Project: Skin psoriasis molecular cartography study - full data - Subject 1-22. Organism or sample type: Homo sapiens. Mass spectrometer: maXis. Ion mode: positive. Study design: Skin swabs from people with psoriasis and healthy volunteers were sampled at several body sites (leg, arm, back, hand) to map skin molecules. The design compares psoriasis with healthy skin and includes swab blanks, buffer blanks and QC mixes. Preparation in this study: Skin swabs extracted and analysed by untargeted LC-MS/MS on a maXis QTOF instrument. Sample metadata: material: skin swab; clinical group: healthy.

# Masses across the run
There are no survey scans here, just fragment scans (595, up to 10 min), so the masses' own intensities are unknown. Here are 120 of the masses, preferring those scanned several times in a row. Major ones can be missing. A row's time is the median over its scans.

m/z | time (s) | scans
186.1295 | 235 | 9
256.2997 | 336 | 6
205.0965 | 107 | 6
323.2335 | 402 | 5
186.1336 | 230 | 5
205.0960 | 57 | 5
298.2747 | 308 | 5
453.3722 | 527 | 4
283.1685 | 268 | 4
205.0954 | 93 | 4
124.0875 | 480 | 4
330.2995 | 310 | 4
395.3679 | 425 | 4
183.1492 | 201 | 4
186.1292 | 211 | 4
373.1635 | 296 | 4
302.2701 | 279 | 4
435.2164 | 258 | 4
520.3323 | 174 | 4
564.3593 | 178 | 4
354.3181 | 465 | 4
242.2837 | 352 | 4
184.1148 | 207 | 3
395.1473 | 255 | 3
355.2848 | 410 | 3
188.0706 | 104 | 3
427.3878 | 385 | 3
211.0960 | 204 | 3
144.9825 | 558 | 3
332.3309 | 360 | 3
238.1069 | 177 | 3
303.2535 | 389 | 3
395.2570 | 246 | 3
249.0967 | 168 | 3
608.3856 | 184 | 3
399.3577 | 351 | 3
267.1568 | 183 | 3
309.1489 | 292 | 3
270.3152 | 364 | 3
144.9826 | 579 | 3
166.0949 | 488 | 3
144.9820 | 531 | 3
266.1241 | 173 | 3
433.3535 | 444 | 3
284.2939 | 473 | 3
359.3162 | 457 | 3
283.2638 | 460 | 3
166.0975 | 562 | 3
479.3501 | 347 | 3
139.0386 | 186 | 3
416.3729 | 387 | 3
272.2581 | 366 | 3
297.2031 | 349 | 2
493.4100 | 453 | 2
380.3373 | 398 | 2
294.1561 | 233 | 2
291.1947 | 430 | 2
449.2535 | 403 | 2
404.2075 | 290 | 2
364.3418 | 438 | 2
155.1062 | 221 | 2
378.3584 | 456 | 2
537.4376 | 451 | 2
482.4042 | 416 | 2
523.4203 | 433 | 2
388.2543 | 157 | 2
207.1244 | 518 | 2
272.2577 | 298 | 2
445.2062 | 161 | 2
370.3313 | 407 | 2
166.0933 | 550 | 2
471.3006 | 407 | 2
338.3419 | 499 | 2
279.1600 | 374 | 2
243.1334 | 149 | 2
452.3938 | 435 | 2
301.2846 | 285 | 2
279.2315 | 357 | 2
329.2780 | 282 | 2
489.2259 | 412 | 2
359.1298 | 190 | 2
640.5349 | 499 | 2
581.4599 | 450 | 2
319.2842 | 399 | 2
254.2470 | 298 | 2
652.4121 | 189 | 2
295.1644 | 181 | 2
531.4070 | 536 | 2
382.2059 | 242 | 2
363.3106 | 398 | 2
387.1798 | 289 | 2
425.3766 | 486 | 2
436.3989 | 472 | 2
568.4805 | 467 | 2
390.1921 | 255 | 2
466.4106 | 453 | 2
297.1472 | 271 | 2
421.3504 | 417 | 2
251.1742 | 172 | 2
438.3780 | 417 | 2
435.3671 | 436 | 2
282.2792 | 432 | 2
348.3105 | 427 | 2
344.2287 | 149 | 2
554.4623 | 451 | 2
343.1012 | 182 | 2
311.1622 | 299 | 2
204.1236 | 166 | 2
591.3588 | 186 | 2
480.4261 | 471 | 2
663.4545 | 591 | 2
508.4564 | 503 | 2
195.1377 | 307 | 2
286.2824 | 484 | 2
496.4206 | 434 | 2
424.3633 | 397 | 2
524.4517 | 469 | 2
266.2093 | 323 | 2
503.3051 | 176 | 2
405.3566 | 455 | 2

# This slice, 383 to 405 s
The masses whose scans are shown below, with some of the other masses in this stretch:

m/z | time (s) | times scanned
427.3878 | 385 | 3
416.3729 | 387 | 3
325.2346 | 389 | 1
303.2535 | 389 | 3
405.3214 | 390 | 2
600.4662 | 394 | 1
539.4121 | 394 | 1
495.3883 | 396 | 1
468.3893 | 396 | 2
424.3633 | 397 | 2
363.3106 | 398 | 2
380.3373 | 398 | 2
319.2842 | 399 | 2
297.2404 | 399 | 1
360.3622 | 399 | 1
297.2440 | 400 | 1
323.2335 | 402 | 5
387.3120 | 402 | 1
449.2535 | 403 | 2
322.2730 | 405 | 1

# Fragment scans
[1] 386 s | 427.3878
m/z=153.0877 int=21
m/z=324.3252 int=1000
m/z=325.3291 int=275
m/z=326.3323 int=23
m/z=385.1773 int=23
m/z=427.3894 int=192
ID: Tentatively carboxymethyl-dimethyl-[3-(octadecanoylamino)propyl]azanium, CCCCCCCCCCCCCCCCCC(=O)NCCC[N+](C)(C)CC(=O)[O-] or a related isomer (C25H50N2O3, [M+H]+). A better scan would help confirm this.
Peak formulas, by exact mass: 427.3894: precursor | 324.3252: C21H42NO+

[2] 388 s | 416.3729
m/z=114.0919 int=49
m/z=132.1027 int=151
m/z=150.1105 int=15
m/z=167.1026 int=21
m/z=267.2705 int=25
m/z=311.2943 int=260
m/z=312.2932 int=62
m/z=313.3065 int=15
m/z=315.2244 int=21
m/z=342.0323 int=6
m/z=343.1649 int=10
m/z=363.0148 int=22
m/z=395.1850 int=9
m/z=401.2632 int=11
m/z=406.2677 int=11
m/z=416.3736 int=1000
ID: Likely formula C24H49NO4 ([M+H]+, ion C24H50NO4+). Likely class: Fatty Acyls. A better scan would help confirm this.
Candidates for C24H49NO4 [M+H]+, with the chance of each: 0.28 CCCCCCCCCCCCCCCCCC(=O)OCCN(CCO)CCO | 0.72 something else
Peak formulas, by exact mass: 416.3736: precursor | 311.2943: C20H39O2+ | 132.1027: C6H14NO2+ | 114.0919: C6H12NO+

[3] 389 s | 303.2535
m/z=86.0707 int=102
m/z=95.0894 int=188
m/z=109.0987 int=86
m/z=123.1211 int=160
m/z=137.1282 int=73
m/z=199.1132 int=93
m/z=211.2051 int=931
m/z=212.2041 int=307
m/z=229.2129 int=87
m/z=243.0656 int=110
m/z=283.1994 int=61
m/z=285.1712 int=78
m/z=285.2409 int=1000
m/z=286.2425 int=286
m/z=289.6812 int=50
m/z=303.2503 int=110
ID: Tentatively the lipid MG 14:0 (C17H34O4, [M+H]+). A better scan would help confirm this.
Peak formulas, by exact mass: 303.2503: precursor | 285.2409: C17H33O3+ | 211.2051: C14H27O+

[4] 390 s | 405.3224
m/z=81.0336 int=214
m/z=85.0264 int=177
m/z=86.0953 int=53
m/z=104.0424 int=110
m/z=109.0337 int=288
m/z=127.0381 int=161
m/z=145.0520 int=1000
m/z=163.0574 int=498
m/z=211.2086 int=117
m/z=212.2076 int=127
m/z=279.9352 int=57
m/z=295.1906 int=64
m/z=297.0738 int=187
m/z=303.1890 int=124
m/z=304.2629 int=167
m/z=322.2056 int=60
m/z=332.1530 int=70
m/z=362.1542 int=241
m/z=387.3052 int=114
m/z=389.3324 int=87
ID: Ion formula C22H45O6+; adduct and structure open. A better scan would help confirm this. Much of the strong signal is not assigned to this ion.

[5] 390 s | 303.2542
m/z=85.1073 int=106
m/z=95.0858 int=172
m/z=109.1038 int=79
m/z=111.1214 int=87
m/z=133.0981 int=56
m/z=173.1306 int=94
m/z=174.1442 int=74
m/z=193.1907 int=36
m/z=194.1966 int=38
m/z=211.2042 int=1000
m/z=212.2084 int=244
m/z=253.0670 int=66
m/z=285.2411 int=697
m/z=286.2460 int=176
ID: Tentatively the lipid MG 14:0 (C17H34O4, [M+H]+). A better scan would help confirm this.
Peak formulas, by exact mass: 285.2411: C17H33O3+ | 211.2042: C14H27O+ | 95.0858: C7H11+

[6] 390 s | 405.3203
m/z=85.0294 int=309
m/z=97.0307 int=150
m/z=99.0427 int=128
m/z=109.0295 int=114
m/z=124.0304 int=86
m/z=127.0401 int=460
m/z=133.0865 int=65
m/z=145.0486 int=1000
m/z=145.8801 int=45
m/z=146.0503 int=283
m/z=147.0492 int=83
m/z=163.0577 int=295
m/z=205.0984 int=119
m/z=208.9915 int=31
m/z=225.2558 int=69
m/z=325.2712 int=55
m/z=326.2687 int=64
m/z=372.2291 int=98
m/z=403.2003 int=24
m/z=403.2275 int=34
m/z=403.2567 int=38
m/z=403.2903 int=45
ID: Best ion formula, uncertain: C22H45O6+. Another ion of the same compound would help confirm this.
Peak formulas, by exact mass: 325.2712: C20H37O3+ | 225.2558: C16H33+ | 145.0486: C6H9O4+ | 109.0295: C6H5O2+ | 99.0427: C5H7O2+ | 85.0294: C4H5O2+

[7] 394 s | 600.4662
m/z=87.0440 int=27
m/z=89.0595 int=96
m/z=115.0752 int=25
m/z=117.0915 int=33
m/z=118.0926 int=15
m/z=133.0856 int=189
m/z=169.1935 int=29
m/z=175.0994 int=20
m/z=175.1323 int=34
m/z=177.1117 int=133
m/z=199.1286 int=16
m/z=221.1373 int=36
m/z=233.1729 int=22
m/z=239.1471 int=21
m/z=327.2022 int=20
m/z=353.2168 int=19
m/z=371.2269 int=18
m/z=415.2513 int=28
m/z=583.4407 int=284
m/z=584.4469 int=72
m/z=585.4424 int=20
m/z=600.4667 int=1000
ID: Tentatively Polidocanol, CCCCCCCCCCCCOCCOCCOCCOCCOCCOCCOCCOCCOCCO or a related isomer (C30H62O10, [M+NH4]+).
Peak formulas, by exact mass: 600.4667: precursor | 583.4407: C30H63O10+ | 415.2513: C18H39O10+ | 371.2269: C16H35O9+ | 327.2022: C14H31O8+ | 239.1471: C10H23O6+ | 233.1729: C12H25O4+ | 221.1373: C10H21O5+ | 177.1117: C8H17O4+ | 175.1323: C9H19O3+ | 133.0856: C6H13O3+ | 117.0915: C6H13O2+ | 115.0752: C6H11O2+ | 89.0595: C4H9O2+ | 87.0440: C4H7O2+

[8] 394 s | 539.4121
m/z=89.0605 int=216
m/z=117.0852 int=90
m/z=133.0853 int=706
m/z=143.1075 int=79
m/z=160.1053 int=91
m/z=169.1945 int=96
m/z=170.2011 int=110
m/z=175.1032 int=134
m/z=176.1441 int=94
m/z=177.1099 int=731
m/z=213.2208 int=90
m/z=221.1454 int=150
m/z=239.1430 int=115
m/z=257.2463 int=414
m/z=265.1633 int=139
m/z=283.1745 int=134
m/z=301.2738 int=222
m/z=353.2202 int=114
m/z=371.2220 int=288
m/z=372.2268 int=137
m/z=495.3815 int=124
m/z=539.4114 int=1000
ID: Best ion formula, uncertain: C28H59O9+.
Candidates for C28H58O9 [M+H]+, with the chance of each: 0.47 Octaethylene glycol monododecyl ether, CCCCCCCCCCCCOCCOCCOCCOCCOCCOCCOCCOCCO | 0.03 CCCCCCCCCCCCC(O)COCCOCCOCCOCCOCCOCCOCCO | 0.50 something else
Peak formulas, by exact mass: 539.4114: precursor | 301.2738: C18H37O3+ | 283.1745: C12H27O7+ | 265.1633: C12H25O6+ | 257.2463: C16H33O2+ | 239.1430: C17H19O+ | 213.2208: C14H29O+ | 169.1945: C12H25+ | 143.1075: C8H15O2+ | 133.0853: C6H13O3+ | 89.0605: C4H9O2+

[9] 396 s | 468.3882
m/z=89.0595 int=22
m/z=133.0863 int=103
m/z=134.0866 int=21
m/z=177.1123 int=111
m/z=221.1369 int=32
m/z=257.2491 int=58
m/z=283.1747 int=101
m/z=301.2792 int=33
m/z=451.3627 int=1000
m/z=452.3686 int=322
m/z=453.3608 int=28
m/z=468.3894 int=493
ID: [M+NH4]+ of C24H50O7; probably Hexaethylene glycol monododecyl ether, CCCCCCCCCCCCOCCOCCOCCOCCOCCOCCO or a near isomer. Likely class: Organooxygen compounds.
Peak formulas, by exact mass: 468.3894: precursor | 451.3627: C24H51O7+ | 283.1747: C12H27O7+ | 257.2491: C16H33O2+

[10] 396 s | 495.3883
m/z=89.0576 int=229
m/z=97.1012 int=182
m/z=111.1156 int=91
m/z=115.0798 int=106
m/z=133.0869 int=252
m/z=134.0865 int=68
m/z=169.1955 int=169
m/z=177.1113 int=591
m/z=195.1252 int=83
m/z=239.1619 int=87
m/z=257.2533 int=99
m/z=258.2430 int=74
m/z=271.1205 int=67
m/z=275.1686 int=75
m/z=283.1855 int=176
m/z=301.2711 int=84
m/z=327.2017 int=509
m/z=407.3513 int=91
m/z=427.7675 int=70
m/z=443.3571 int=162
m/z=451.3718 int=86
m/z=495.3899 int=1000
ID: Likely formula C26H54O8 ([M+H]+, ion C26H55O8+). Likely class: Organooxygen compounds.
Candidates for C26H54O8 [M+H]+, with the chance of each: 0.38 Dodecylheptaglycol, CCCCCCCCCCCCOCCOCCOCCOCCOCCOCCOCCO | 0.06 CCCCCCCCCCCCC(O)COCCOCCOCCOCCOCCOCCO | 0.06 CCCCCCOCCOCCOCCOCCOCCOCCOCCOCCCCCC | 0.06 CCCCCCCC(CCCC)OCCOCCOCCOCCOCCOCCOCCO | 0.03 CCCCCCCOCCOCCOCCOCCOCCOCCOCCOCCCCC | 0.41 something else
Peak formulas, by exact mass: 495.3899: precursor | 327.2017: C14H31O8+ | 301.2711: C18H37O3+ | 177.1113: C8H17O4+ | 169.1955: C12H25+ | 133.0869: C6H13O3+ | 111.1156: C8H15+ | 97.1012: C7H13+

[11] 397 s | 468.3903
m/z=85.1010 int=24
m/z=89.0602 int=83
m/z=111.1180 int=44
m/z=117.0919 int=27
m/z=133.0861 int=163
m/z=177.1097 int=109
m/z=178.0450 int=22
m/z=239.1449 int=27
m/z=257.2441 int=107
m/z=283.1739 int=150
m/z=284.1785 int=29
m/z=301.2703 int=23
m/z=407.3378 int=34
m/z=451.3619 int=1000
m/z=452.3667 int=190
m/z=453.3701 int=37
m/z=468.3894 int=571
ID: Likely formula C24H50O7 ([M+NH4]+, ion C24H54NO7+). A better scan would help confirm this.
Candidates for C24H50O7 [M+NH4]+, with the chance of each: 0.24 Hexaethylene glycol monododecyl ether, CCCCCCCCCCCCOCCOCCOCCOCCOCCOCCO | 0.76 something else
Peak formulas, by exact mass: 468.3894: precursor | 451.3619: C24H51O7+ | 283.1739: C12H27O7+

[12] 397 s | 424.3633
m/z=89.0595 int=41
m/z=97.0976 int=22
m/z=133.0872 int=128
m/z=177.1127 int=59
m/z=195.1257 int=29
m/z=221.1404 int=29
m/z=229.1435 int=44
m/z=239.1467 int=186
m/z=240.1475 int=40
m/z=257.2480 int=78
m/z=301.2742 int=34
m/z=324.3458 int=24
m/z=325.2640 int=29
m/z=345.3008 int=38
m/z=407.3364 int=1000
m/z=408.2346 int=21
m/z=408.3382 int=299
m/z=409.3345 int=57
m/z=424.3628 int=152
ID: [M+NH4]+ of C22H46O6; probably Laureth-5, CCCCCCCCCCCCOCCOCCOCCOCCOCCO or a near isomer. A better scan would help confirm this.
Peak formulas, by exact mass: 424.3628: precursor | 407.3364: C22H47O6+ | 229.1435: C12H21O4+

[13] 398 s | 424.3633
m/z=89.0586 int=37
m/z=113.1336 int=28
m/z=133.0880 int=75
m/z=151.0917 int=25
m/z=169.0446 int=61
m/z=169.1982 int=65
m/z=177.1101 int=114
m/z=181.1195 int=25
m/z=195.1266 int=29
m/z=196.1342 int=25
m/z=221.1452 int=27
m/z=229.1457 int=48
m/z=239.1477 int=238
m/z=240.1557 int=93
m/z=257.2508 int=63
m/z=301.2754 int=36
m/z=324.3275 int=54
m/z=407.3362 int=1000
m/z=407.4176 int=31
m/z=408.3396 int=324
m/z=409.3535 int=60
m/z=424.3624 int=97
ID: [M+NH4]+ of C22H46O6; probably Laureth-5, CCCCCCCCCCCCOCCOCCOCCOCCOCCO or a near isomer.
Peak formulas, by exact mass: 424.3624: precursor | 407.3362: C22H47O6+ | 324.3275: C21H42NO+ | 239.1477: C10H23O6+

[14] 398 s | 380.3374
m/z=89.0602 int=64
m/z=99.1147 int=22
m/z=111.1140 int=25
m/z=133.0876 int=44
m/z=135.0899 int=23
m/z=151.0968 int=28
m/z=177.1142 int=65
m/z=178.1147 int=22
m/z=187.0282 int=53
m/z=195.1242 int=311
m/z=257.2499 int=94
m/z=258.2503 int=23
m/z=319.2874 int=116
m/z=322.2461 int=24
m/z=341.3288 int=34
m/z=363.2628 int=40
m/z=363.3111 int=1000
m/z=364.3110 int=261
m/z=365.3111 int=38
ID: [M+NH4]+ of C20H42O5; probably 3,6,9,12-Tetraoxatetracosan-1-ol, CCCCCCCCCCCCOCCOCCOCCOCCO or a near isomer. A better scan would help confirm this.
Peak formulas, by exact mass: 363.3111: C20H43O5+

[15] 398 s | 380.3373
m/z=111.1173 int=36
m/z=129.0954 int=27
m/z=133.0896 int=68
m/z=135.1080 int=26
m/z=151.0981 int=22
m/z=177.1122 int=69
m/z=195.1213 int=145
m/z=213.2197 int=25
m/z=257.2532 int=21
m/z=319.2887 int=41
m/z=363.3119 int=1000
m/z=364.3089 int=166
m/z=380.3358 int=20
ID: [M+NH4]+ of C20H42O5; probably 3,6,9,12-Tetraoxatetracosan-1-ol, CCCCCCCCCCCCOCCOCCOCCOCCO or a near isomer. Likely class: Organooxygen compounds.
Peak formulas, by exact mass: 380.3358: precursor | 363.3119: C20H43O5+ | 195.1213: C8H19O5+

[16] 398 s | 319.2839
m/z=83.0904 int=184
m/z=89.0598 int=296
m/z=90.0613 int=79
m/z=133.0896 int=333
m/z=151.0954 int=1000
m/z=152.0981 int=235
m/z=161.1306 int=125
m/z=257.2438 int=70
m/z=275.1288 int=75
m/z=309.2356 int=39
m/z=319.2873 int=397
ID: Likely formula C18H38O4 ([M+H]+, ion C18H39O4+). A better scan would help confirm this.
Candidates for C18H38O4 [M+H]+, with the chance of each: 0.25 Triethylene Glycol Monododecyl Ether, CCCCCCCCCCCCOCCOCCOCCO | 0.75 something else
Peak formulas, by exact mass: 319.2873: precursor | 151.0954: C6H15O4+

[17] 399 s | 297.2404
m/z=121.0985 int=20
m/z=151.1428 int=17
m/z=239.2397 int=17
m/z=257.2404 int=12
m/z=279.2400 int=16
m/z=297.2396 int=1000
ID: Ion formula C18H33O3+; adduct and structure open. A better scan would help confirm this.

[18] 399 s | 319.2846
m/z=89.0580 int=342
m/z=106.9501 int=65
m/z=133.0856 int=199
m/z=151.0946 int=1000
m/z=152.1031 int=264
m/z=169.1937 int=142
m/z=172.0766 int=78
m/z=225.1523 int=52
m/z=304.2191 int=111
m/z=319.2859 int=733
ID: Ion formula C18H39O4+; adduct and structure open. A better scan would help confirm this. Much of the strong signal is not assigned to this ion.

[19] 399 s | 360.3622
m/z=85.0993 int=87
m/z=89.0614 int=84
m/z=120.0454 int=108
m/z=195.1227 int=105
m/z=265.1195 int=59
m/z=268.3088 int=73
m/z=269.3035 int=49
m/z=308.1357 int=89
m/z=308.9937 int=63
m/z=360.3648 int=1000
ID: Best ion formula, uncertain: C25H46N+.

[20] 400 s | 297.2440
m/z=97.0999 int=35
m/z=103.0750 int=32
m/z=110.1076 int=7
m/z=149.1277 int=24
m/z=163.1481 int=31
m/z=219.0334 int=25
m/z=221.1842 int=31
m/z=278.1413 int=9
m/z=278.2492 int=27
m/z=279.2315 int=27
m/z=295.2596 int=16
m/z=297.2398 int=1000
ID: Ion formula C18H33O3+; adduct and structure open. A better scan would help confirm this.

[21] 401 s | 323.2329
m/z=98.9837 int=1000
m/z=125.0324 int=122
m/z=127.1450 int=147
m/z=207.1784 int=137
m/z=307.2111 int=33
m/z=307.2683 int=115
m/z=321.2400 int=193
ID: Best ion formula, uncertain: C16H36O4P+.
Candidates for C16H35O4P [M+H]+, with the chance of each: 0.15 Bis(2-ethylhexyl) phosphate, CCCCC(CC)COP(=O)(O)OCC(CC)CCCC | 0.85 something else
Peak formulas, by exact mass: 98.9837: H4O4P+

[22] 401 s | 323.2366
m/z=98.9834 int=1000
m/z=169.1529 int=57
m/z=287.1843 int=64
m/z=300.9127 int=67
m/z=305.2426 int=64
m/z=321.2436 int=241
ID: Likely formula C16H35O4P ([M+H]+, ion C16H36O4P+). Likely class: Organic phosphoric acids and derivatives. A better scan would help confirm this.
Candidates for C16H35O4P [M+H]+, with the chance of each: 0.31 Bis(2-ethylhexyl) phosphate, CCCCC(CC)COP(=O)(O)OCC(CC)CCCC | 0.69 something else
Peak formulas, by exact mass: 98.9834: H4O4P+

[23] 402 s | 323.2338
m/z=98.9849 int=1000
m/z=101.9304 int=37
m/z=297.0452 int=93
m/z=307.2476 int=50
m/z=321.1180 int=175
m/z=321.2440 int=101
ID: Tentatively Bis(2-ethylhexyl) phosphate, CCCCC(CC)COP(=O)(O)OCC(CC)CCCC (C16H35O4P, [M+H]+). Likely class: Organic phosphoric acids and derivatives.
Candidates for C16H35O4P [M+H]+, with the chance of each: 0.52 Bis(2-ethylhexyl) phosphate, CCCCC(CC)COP(=O)(O)OCC(CC)CCCC | 0.48 something else
Peak formulas, by exact mass: 98.9849: H4O4P+

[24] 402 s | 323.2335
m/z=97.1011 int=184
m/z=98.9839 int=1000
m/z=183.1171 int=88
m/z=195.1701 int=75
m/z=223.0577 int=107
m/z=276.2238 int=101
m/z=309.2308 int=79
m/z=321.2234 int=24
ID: Likely formula C16H35O4P ([M+H]+, ion C16H36O4P+). Likely class: Organic phosphoric acids and derivatives.
Candidates for C16H35O4P [M+H]+, with the chance of each: 0.35 Bis(2-ethylhexyl) phosphate, CCCCC(CC)COP(=O)(O)OCC(CC)CCCC | 0.65 something else
Peak formulas, by exact mass: 98.9839: H4O4P+ | 97.1011: C7H13+

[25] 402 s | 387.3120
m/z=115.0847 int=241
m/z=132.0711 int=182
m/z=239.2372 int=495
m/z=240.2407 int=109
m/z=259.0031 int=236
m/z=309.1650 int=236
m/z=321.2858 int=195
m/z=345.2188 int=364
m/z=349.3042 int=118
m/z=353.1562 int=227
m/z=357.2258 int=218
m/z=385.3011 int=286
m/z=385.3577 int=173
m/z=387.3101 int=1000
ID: Best ion formula, uncertain: C22H43O5+. A better scan would help confirm this. Much of the strong signal is not assigned to this ion.

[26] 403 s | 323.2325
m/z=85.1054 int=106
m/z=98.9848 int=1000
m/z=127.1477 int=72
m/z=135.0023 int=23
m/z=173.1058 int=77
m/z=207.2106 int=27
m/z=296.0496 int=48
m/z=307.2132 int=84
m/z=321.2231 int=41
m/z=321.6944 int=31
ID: Likely formula C16H35O4P ([M+H]+, ion C16H36O4P+). Likely class: Organic phosphoric acids and derivatives. A better scan would help confirm this.
Candidates for C16H35O4P [M+H]+, with the chance of each: 0.31 Bis(2-ethylhexyl) phosphate, CCCCC(CC)COP(=O)(O)OCC(CC)CCCC | 0.69 something else
Peak formulas, by exact mass: 127.1477: C9H19+ | 98.9848: H4O4P+

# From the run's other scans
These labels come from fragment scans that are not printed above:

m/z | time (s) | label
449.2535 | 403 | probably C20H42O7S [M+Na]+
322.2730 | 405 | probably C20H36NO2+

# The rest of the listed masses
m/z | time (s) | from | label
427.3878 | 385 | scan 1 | tentatively carboxymethyl-dimethyl-[3-(octadecanoylamino)propyl]azanium or an isomer, C25H50N2O3 [M+H]+, usually a lab contaminant
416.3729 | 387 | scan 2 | probably C24H49NO4 [M+H]+
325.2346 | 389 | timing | probably [M+Na]+ of the molecule that gives 303.2535 (tentatively MG 14:0)
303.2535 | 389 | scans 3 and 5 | tentatively MG 14:0, C17H34O4 [M+H]+
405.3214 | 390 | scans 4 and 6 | probably C22H45O6+ (the spectrum may be mixed)
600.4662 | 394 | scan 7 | tentatively Polidocanol or an isomer, C30H62O10 [M+NH4]+, usually a lab contaminant
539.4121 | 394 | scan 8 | tentatively C28H59O9+
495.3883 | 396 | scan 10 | probably C26H54O8 [M+H]+
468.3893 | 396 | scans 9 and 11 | likely Hexaethylene glycol monododecyl ether or an isomer, C24H50O7 [M+NH4]+, usually a lab contaminant
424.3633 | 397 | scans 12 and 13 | likely Laureth-5 or an isomer, C22H46O6 [M+NH4]+, usually a lab contaminant
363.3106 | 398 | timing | probably [M+H]+ of the molecule that gives 380.3373 (likely 3,6,9,12-Tetraoxatetracosan-1-ol or an isomer), usually a lab contaminant
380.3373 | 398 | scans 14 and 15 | likely 3,6,9,12-Tetraoxatetracosan-1-ol or an isomer, C20H42O5 [M+NH4]+, usually a lab contaminant
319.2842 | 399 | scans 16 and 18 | probably C18H38O4 [M+H]+
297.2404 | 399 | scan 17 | probably C18H33O3+
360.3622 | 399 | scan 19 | tentatively C25H46N+
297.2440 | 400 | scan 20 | probably C18H33O3+
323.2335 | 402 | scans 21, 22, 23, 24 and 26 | tentatively Bis(2-ethylhexyl) phosphate, C16H35O4P [M+H]+, usually a lab contaminant
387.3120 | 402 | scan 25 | tentatively C22H43O5+ (the spectrum may be mixed)

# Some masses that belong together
- At 389 s, 2 masses probably come from one molecule, tentatively MG 14:0 (C17H34O4): 303.2535 [M+H]+ and 325.2346 [M+Na]+.
- At 398 s, 2 masses probably come from one molecule, likely 3,6,9,12-Tetraoxatetracosan-1-ol or an isomer (C20H42O5), usually a lab contaminant: 380.3373 [M+NH4]+ and 363.3106 [M+H]+.